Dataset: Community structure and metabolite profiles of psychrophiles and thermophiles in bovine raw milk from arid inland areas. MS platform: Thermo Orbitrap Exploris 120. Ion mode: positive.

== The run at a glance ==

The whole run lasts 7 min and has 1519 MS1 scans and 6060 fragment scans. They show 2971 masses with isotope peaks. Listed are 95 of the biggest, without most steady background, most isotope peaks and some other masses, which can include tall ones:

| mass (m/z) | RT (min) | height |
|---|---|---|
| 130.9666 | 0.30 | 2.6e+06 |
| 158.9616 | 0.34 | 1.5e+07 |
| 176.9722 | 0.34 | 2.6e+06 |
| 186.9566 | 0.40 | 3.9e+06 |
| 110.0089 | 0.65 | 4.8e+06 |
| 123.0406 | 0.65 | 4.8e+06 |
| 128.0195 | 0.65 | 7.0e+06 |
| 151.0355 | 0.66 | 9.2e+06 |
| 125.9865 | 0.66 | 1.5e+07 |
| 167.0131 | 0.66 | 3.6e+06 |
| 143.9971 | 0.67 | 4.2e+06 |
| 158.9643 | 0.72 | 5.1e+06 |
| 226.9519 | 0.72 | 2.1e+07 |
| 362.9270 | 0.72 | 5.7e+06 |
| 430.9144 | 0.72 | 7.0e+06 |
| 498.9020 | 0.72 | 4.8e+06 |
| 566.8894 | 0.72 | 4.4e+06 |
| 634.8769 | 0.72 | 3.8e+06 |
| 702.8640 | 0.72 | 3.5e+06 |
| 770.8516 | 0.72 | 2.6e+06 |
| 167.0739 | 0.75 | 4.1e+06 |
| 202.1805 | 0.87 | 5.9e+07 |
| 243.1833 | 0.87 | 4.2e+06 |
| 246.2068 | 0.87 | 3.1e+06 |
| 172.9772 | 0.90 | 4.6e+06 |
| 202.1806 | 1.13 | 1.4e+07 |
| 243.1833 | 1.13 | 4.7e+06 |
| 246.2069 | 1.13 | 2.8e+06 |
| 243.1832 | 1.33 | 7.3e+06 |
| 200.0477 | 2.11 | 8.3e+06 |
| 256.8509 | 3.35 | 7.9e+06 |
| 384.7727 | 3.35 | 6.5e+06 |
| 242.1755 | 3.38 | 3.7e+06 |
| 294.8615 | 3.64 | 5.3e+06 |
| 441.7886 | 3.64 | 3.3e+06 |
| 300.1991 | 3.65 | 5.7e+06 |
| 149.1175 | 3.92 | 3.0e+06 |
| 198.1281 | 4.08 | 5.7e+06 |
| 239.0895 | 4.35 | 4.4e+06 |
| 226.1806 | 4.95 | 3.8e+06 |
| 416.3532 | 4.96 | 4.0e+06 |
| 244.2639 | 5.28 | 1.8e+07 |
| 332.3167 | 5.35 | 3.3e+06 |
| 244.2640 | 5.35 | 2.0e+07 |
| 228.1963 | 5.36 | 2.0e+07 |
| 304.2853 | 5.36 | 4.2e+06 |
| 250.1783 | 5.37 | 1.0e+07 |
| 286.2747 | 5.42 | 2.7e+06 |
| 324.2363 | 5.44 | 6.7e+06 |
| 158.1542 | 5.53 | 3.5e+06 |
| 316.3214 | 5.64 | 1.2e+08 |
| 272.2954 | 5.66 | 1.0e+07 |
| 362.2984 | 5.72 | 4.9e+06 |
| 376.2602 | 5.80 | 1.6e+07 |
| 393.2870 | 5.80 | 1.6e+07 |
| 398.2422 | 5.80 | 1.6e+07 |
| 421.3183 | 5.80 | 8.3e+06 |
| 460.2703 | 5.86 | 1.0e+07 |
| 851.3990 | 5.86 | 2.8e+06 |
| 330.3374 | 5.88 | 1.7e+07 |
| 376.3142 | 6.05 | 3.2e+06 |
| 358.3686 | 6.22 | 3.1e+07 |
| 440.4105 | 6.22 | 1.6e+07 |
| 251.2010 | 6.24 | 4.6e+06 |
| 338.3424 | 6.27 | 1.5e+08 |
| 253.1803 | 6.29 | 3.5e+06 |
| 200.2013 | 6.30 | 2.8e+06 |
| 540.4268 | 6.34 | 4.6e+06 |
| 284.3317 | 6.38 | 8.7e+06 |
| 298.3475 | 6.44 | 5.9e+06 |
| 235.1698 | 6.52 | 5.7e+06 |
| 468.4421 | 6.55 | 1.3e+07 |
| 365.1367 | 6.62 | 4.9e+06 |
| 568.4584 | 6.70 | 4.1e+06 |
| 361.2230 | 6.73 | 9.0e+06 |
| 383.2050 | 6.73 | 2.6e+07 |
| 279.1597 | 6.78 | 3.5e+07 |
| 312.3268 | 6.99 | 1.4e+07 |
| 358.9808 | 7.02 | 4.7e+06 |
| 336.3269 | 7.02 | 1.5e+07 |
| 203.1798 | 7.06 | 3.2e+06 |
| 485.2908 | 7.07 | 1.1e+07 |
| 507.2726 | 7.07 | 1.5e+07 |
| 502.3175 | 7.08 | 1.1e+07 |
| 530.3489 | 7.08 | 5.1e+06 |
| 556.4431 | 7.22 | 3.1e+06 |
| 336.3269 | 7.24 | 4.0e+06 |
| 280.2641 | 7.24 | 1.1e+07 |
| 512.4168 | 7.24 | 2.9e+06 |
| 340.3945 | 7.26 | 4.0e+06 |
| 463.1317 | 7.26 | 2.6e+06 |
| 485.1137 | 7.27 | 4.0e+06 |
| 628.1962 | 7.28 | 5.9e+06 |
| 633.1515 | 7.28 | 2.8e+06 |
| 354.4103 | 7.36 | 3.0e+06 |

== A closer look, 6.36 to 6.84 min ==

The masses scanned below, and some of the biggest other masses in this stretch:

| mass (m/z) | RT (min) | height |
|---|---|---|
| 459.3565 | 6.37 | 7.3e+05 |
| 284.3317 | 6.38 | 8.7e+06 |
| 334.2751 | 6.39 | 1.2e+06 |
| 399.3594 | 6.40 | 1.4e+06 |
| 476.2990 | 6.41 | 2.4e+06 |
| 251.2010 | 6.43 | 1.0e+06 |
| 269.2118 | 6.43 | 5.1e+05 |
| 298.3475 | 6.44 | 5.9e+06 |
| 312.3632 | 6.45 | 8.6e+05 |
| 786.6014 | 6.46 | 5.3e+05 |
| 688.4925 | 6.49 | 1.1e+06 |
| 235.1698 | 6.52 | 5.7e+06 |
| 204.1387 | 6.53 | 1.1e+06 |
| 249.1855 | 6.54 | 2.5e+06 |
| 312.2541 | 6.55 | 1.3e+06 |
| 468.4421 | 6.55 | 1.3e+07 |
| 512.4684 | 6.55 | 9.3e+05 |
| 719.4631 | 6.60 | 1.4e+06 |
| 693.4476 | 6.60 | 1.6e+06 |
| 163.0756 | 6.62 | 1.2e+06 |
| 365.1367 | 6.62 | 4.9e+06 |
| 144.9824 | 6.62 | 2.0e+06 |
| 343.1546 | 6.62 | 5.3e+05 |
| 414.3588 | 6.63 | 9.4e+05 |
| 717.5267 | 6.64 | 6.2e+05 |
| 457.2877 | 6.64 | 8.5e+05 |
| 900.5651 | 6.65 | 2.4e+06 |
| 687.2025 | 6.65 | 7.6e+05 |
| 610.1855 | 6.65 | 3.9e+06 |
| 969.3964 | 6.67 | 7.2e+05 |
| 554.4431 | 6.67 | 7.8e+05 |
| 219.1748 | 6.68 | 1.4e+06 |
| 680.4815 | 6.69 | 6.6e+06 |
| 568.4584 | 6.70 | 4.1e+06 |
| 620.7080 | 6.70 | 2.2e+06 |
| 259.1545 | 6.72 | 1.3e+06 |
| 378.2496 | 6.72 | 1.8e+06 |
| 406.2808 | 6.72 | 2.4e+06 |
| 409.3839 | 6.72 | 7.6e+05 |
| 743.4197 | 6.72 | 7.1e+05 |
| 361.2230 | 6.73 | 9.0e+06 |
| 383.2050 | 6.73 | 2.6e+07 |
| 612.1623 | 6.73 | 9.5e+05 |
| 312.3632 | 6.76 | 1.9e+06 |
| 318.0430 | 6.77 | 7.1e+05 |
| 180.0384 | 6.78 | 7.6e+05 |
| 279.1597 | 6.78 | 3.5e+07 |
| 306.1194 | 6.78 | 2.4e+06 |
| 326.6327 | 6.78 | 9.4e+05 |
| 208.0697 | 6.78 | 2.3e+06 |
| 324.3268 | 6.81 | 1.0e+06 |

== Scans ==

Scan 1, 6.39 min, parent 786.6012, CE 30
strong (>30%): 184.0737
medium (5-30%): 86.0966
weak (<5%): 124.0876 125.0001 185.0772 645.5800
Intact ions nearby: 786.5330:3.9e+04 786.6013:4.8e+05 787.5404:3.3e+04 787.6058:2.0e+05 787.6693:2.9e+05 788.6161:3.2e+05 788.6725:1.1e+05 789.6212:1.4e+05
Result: phosphatidylcholine; PC 36:2; C44H84NO8P; [M+H]+.
Peak assignments:
86.0966 C5H12N+
184.0737 C5H15NO4P+

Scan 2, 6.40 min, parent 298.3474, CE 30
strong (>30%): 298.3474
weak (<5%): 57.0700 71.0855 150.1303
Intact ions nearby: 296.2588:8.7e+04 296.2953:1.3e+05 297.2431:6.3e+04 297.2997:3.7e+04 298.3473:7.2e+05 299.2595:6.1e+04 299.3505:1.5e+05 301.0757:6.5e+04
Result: The ion is C20H44N+. Class: Organonitrogen compounds.
Peak assignments:
57.0700 C4H9+
71.0855 C5H11+
298.3474 C20H44N+ (precursor)

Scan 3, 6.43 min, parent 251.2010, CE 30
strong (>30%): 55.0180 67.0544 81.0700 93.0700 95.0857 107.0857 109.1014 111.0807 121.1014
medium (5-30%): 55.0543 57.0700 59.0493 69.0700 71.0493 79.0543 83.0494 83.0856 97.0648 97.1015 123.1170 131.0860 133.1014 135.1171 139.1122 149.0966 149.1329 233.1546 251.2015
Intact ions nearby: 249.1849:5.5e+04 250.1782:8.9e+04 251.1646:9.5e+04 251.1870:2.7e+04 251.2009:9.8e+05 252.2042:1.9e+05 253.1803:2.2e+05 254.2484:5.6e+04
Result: The ion is C16H27O2+.
Peak assignments:
55.0180 C3H3O+
55.0543 C4H7+
57.0700 C4H9+
59.0493 C3H7O+
67.0544 C5H7+
69.0700 C5H9+
71.0493 C4H7O+
79.0543 C6H7+
81.0700 C6H9+
83.0494 C5H7O+
83.0856 C6H11+
93.0700 C7H9+
95.0857 C7H11+
97.0648 C6H9O+
97.1015 C7H13+
107.0857 C8H11+
109.1014 C8H13+
111.0807 C7H11O+
121.1014 C9H13+
123.1170 C9H15+
131.0860 C10H11+
133.1014 C10H13+
135.1171 C10H15+
139.1122 C9H15O+
149.0966 C10H13O+
149.1329 C11H17+
251.2015 C16H27O2+ (precursor)

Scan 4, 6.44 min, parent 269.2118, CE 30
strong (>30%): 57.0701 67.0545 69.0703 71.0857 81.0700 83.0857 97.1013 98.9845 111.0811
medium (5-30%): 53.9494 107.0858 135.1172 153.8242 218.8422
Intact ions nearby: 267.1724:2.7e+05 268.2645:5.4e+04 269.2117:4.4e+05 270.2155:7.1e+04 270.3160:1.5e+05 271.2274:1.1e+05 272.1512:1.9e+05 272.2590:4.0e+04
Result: The ion is C16H29O3+.
Peak assignments:
57.0701 C4H9+
67.0545 C5H7+
69.0703 C5H9+
71.0857 C5H11+
81.0700 C6H9+
83.0857 C6H11+
97.1013 C7H13+
107.0858 C8H11+
111.0811 C7H11O+
135.1172 C10H15+

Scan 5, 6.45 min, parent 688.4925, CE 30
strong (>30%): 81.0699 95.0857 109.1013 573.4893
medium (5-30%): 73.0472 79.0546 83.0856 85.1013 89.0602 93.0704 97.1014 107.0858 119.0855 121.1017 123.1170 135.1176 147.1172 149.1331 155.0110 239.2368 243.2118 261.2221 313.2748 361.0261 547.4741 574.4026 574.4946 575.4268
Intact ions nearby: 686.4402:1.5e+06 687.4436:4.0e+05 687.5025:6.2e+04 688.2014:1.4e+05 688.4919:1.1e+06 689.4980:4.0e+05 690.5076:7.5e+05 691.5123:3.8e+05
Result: The ion is C37H71NO8P+. Class: Glycerophospholipids.
Peak assignments:
79.0546 C6H7+
81.0699 C6H9+
83.0856 C6H11+
85.1013 C6H13+
93.0704 C7H9+
95.0857 C7H11+
97.1014 C7H13+
107.0858 C8H11+
109.1013 C8H13+
119.0855 C9H11+
121.1017 C9H13+
123.1170 C9H15+
135.1176 C10H15+
147.1172 C11H15+
149.1331 C11H17+
155.0110 C3H8O5P+
239.2368 C16H31O+
243.2118 C18H27+
261.2221 C18H29O+
313.2748 C19H37O3+
547.4741 C35H63O4+
574.4026 C34H57NO4P+

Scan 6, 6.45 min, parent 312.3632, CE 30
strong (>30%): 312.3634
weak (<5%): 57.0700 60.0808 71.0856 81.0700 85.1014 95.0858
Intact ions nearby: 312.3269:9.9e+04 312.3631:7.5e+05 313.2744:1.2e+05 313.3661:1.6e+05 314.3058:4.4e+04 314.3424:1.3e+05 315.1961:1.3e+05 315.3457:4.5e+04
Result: The ion is C21H46N+. Class: Organonitrogen compounds.
Peak assignments:
57.0700 C4H9+
60.0808 C3H10N+
71.0856 C5H11+
85.1014 C6H13+
312.3634 C21H46N+ (precursor)

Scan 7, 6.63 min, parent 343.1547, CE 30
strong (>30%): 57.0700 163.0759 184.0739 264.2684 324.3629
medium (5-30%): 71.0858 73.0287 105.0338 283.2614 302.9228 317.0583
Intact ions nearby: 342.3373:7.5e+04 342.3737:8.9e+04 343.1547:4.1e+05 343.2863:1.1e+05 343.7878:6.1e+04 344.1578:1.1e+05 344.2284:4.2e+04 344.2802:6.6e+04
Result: Low-mass fragments fit 73.0287 C3H5O2+, 71.0858 C5H11+, 57.0700 C4H9+.

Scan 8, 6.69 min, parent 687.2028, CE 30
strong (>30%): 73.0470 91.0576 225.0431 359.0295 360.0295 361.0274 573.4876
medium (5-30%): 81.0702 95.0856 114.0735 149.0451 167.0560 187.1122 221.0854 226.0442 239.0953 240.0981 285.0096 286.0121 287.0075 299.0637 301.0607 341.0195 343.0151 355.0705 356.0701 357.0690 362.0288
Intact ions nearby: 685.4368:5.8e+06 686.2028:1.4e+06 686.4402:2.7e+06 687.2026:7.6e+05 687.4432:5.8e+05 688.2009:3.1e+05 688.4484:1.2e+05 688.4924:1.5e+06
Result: Likely siloxane background ion. The spectrum may be mixed.

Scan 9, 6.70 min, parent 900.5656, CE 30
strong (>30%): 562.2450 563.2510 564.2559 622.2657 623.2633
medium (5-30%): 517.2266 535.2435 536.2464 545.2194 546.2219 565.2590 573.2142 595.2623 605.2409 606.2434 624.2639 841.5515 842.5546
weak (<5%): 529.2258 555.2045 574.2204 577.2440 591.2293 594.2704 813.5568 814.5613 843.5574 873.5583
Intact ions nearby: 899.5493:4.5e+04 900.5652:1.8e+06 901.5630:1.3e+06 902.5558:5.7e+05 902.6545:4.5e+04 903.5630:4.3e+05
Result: Tentative composition C55H74N5O6+. This ion alone may not settle the call.

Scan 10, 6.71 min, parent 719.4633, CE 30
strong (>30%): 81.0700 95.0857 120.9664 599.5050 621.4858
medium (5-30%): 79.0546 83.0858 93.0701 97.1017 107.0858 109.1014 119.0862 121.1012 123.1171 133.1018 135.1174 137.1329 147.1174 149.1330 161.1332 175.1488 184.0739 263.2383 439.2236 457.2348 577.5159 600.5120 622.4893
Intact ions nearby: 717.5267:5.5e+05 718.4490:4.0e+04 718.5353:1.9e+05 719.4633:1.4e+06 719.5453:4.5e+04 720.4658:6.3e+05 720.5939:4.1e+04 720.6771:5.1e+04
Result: Tentative composition C39H69NaO8P+. Class: Glycerophospholipids.
Peak assignments:
79.0546 C6H7+
81.0700 C6H9+
83.0858 C6H11+
93.0701 C7H9+
95.0857 C7H11+
97.1017 C7H13+
107.0858 C8H11+
109.1014 C8H13+
119.0862 C9H11+
121.1012 C9H13+
123.1171 C9H15+
133.1018 C10H13+
135.1174 C10H15+
137.1329 C10H17+
147.1174 C11H15+
149.1330 C11H17+
161.1332 C12H17+
175.1488 C13H19+
263.2383 C18H31O+
439.2236 C21H37NaO6P+
621.4858 C39H66NaO4+ (H3PO4 lost)

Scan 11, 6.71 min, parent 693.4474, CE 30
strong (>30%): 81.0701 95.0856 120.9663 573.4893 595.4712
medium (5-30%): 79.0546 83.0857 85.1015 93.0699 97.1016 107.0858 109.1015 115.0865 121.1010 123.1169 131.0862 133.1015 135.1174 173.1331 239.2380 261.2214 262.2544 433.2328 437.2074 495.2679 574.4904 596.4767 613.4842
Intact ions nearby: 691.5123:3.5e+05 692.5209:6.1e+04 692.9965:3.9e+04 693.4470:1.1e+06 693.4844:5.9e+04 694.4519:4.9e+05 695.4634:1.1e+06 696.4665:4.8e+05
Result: The ion is C37H67NaO8P+.
Peak assignments:
79.0546 C6H7+
81.0701 C6H9+
83.0857 C6H11+
85.1015 C6H13+
93.0699 C7H9+
95.0856 C7H11+
97.1016 C7H13+
107.0858 C8H11+
109.1015 C8H13+
121.1010 C9H13+
123.1169 C9H15+
131.0862 C10H11+
133.1015 C10H13+
135.1174 C10H15+
173.1331 C13H17+
239.2380 C16H31O+
261.2214 C18H29O+
433.2328 C19H39NaO7P+
437.2074 C21H35NaO6P+
595.4712 C37H64NaO4+ (H3PO4 lost)

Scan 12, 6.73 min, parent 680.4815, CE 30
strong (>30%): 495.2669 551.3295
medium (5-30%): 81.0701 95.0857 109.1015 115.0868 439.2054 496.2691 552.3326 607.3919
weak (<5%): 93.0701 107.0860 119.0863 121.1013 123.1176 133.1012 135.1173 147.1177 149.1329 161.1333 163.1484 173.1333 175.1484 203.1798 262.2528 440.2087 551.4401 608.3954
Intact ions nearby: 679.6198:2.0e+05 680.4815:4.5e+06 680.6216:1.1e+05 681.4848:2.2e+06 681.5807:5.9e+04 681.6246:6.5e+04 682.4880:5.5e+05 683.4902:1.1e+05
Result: [M+NH4]+ of C42H63O4P; a weak lead is Tris(2,4-di-tert-butylphenyl)phosphate, CC(C)(C)c1ccc(OP(=O)(Oc2ccc(C(C)(C)C)cc2C(C)(C)C)Oc2ccc(C(C)(C)C)cc2C(C)(C)C)c(C(C)(C)C)c1 or something close to it.
Peak assignments:
81.0701 C6H9+
95.0857 C7H11+
109.1015 C8H13+
121.1013 C9H13+
149.1329 C11H17+
439.2054 C26H32O4P+
495.2669 C30H40O4P+
551.3295 C34H48O4P+
607.3919 C38H56O4P+ (C4H11N lost)
Ranked candidates for C42H63O4P [M+NH4]+:
Tris(2,4-di-tert-butylphenyl)phosphate, CC(C)(C)c1ccc(OP(=O)(Oc2ccc(C(C)(C)C)cc2C(C)(C)C)Oc2ccc(C(C)(C)C)cc2C(C)(C)C)c(C(C)(C)C)c1 (42%)
tris(3,5-ditert-butylphenyl) phosphate, CC(C)(C)c1cc(OP(=O)(Oc2cc(C(C)(C)C)cc(C(C)(C)C)c2)Oc2cc(C(C)(C)C)cc(C(C)(C)C)c2)cc(C(C)(C)C)c1 (5%)
something else (53%)

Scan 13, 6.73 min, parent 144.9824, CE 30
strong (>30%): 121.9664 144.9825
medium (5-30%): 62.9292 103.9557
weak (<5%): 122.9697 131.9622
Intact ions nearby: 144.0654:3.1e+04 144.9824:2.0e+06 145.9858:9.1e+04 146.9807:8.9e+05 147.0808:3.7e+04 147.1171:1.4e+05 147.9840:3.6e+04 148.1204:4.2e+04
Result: Likely inorganic or metal-containing ion.

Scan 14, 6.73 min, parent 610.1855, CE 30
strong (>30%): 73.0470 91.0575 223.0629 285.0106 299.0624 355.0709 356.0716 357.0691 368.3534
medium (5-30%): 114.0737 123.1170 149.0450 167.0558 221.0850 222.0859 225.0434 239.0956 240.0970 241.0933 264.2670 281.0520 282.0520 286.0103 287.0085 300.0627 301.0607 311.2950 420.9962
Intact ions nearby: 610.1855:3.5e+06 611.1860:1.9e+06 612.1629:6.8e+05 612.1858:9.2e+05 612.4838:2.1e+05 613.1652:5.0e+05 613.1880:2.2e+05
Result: Low-mass fragments fit 149.0450 C5H9O5+, 123.1170 C9H15+.

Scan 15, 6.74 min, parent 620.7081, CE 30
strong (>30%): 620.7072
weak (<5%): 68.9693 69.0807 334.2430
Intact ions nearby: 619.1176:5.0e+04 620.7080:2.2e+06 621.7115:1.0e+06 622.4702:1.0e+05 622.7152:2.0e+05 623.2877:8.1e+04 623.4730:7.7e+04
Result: Likely inorganic or metal-containing ion. This scan alone may not settle the call.

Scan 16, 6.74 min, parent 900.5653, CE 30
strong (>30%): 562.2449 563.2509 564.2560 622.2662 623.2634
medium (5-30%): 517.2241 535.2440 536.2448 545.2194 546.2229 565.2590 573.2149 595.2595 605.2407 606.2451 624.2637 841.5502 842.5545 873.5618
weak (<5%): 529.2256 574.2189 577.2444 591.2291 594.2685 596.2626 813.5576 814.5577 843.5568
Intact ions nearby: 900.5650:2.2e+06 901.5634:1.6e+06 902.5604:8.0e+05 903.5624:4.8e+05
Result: Tentative composition C55H74N5O6+. This ion alone may not settle the call.

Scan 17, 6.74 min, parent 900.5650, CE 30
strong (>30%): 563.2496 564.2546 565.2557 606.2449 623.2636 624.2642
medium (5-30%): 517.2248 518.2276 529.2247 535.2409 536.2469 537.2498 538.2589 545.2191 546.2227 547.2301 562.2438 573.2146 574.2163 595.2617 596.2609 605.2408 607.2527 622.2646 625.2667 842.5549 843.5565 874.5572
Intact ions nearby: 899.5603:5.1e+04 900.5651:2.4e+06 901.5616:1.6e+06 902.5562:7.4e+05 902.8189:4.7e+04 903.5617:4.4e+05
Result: Tentative composition C55H74N5O6+. This ion alone may not settle the call.

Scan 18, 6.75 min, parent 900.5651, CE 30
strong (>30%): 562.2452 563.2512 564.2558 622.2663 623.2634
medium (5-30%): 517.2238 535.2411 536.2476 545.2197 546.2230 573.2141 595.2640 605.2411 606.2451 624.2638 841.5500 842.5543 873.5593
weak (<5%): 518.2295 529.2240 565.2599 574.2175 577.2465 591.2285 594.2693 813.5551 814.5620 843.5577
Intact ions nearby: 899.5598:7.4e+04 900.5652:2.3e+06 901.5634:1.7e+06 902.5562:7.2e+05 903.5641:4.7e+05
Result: Tentative composition C55H74N5O6+. This ion alone may not settle the call.

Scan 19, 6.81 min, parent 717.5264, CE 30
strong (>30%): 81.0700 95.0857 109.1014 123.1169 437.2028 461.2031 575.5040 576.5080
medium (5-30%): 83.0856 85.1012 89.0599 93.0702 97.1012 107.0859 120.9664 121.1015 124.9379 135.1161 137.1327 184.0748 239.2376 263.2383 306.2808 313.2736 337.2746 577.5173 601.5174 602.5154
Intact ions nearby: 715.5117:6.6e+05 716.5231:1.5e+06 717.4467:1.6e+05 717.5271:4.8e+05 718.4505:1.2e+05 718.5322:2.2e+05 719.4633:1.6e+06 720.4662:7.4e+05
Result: The ion is C39H75NO8P+. Class: Glycerophospholipids. What was isolated is the M+1 isotope of that ion.

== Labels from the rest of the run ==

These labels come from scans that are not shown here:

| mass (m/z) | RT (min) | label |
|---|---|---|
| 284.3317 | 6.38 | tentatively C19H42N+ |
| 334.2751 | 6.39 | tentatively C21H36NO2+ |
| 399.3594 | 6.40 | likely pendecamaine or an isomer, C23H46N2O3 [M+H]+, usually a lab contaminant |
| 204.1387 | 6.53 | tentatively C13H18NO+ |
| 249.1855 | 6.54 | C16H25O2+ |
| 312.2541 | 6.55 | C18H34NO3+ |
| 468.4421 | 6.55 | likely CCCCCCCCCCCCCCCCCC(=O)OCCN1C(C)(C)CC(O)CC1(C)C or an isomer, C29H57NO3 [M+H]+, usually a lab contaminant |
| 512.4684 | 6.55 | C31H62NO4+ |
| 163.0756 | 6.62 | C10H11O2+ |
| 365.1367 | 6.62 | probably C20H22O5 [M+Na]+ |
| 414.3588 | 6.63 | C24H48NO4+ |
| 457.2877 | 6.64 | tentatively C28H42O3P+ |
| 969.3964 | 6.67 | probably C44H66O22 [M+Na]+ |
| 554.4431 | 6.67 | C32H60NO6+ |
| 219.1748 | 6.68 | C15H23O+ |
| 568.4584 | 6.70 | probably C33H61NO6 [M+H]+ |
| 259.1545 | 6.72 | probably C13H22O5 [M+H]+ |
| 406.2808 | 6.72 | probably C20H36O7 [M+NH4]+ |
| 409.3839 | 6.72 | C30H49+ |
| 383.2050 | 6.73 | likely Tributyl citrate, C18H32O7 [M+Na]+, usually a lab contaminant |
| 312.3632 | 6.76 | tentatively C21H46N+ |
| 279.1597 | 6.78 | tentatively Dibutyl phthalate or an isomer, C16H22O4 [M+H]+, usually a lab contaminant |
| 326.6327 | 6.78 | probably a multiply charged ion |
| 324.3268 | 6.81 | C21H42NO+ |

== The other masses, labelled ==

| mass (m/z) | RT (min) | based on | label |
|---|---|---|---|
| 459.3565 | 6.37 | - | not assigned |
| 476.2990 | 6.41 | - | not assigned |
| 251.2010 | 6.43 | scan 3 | C16H27O2+ |
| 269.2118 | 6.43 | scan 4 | C16H29O3+ |
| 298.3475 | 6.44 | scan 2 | C20H44N+ |
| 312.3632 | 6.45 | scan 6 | C21H46N+ |
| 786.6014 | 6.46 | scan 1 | PC 36:2, C44H84NO8P [M+H]+ |
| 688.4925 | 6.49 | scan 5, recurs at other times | C37H71NO8P+ (perhaps background, or a peak's tail) |
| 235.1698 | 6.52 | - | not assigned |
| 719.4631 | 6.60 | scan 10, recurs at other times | tentatively C39H69NaO8P+ (perhaps background, or a peak's tail) |
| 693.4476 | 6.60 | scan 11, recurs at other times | C37H67NaO8P+ (perhaps background, or a peak's tail) |
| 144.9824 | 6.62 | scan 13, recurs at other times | probably an inorganic or metal-containing ion (perhaps background, or a peak's tail) |
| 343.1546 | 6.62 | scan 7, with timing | probably [M+H]+ of the molecule that gives 365.1367 (C20H22O5) |
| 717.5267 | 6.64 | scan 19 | perhaps an isotope peak of C39H75NO8P+ |
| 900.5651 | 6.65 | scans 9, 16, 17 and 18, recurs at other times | tentatively C55H74N5O6+ (perhaps background, or a peak's tail) |
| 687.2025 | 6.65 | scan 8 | probably a siloxane background ion |
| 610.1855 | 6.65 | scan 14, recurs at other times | not assigned (perhaps background, or a peak's tail) |
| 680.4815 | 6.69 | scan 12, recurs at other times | tentatively Tris(2,4-di-tert-butylphenyl)phosphate or an isomer, C42H63O4P [M+NH4]+, usually a lab contaminant (perhaps background, or a peak's tail) |
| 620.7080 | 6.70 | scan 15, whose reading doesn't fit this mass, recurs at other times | not assigned (perhaps background, or a peak's tail) |
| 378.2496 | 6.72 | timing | probably [M+NH4]+ of the molecule that gives 383.2050 (likely Tributyl citrate), usually a lab contaminant |
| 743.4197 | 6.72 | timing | probably [2M+Na]+ of the molecule that gives 383.2050 (likely Tributyl citrate), usually a lab contaminant |
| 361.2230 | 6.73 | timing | probably [M+H]+ of the molecule that gives 383.2050 (likely Tributyl citrate), usually a lab contaminant |
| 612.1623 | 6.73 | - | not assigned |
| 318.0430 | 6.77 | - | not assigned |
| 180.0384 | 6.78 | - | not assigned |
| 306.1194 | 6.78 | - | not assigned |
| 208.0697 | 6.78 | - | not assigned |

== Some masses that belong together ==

- At 6.62 min, 2 masses probably come from one molecule, C20H22O5: 365.1367 [M+Na]+ and 343.1546 [M+H]+.
- At 6.73 min, 4 masses probably come from one molecule, likely Tributyl citrate (C18H32O7), usually a lab contaminant: 383.2050 [M+Na]+, 361.2230 [M+H]+, 378.2496 [M+NH4]+ and 743.4197 [2M+Na]+.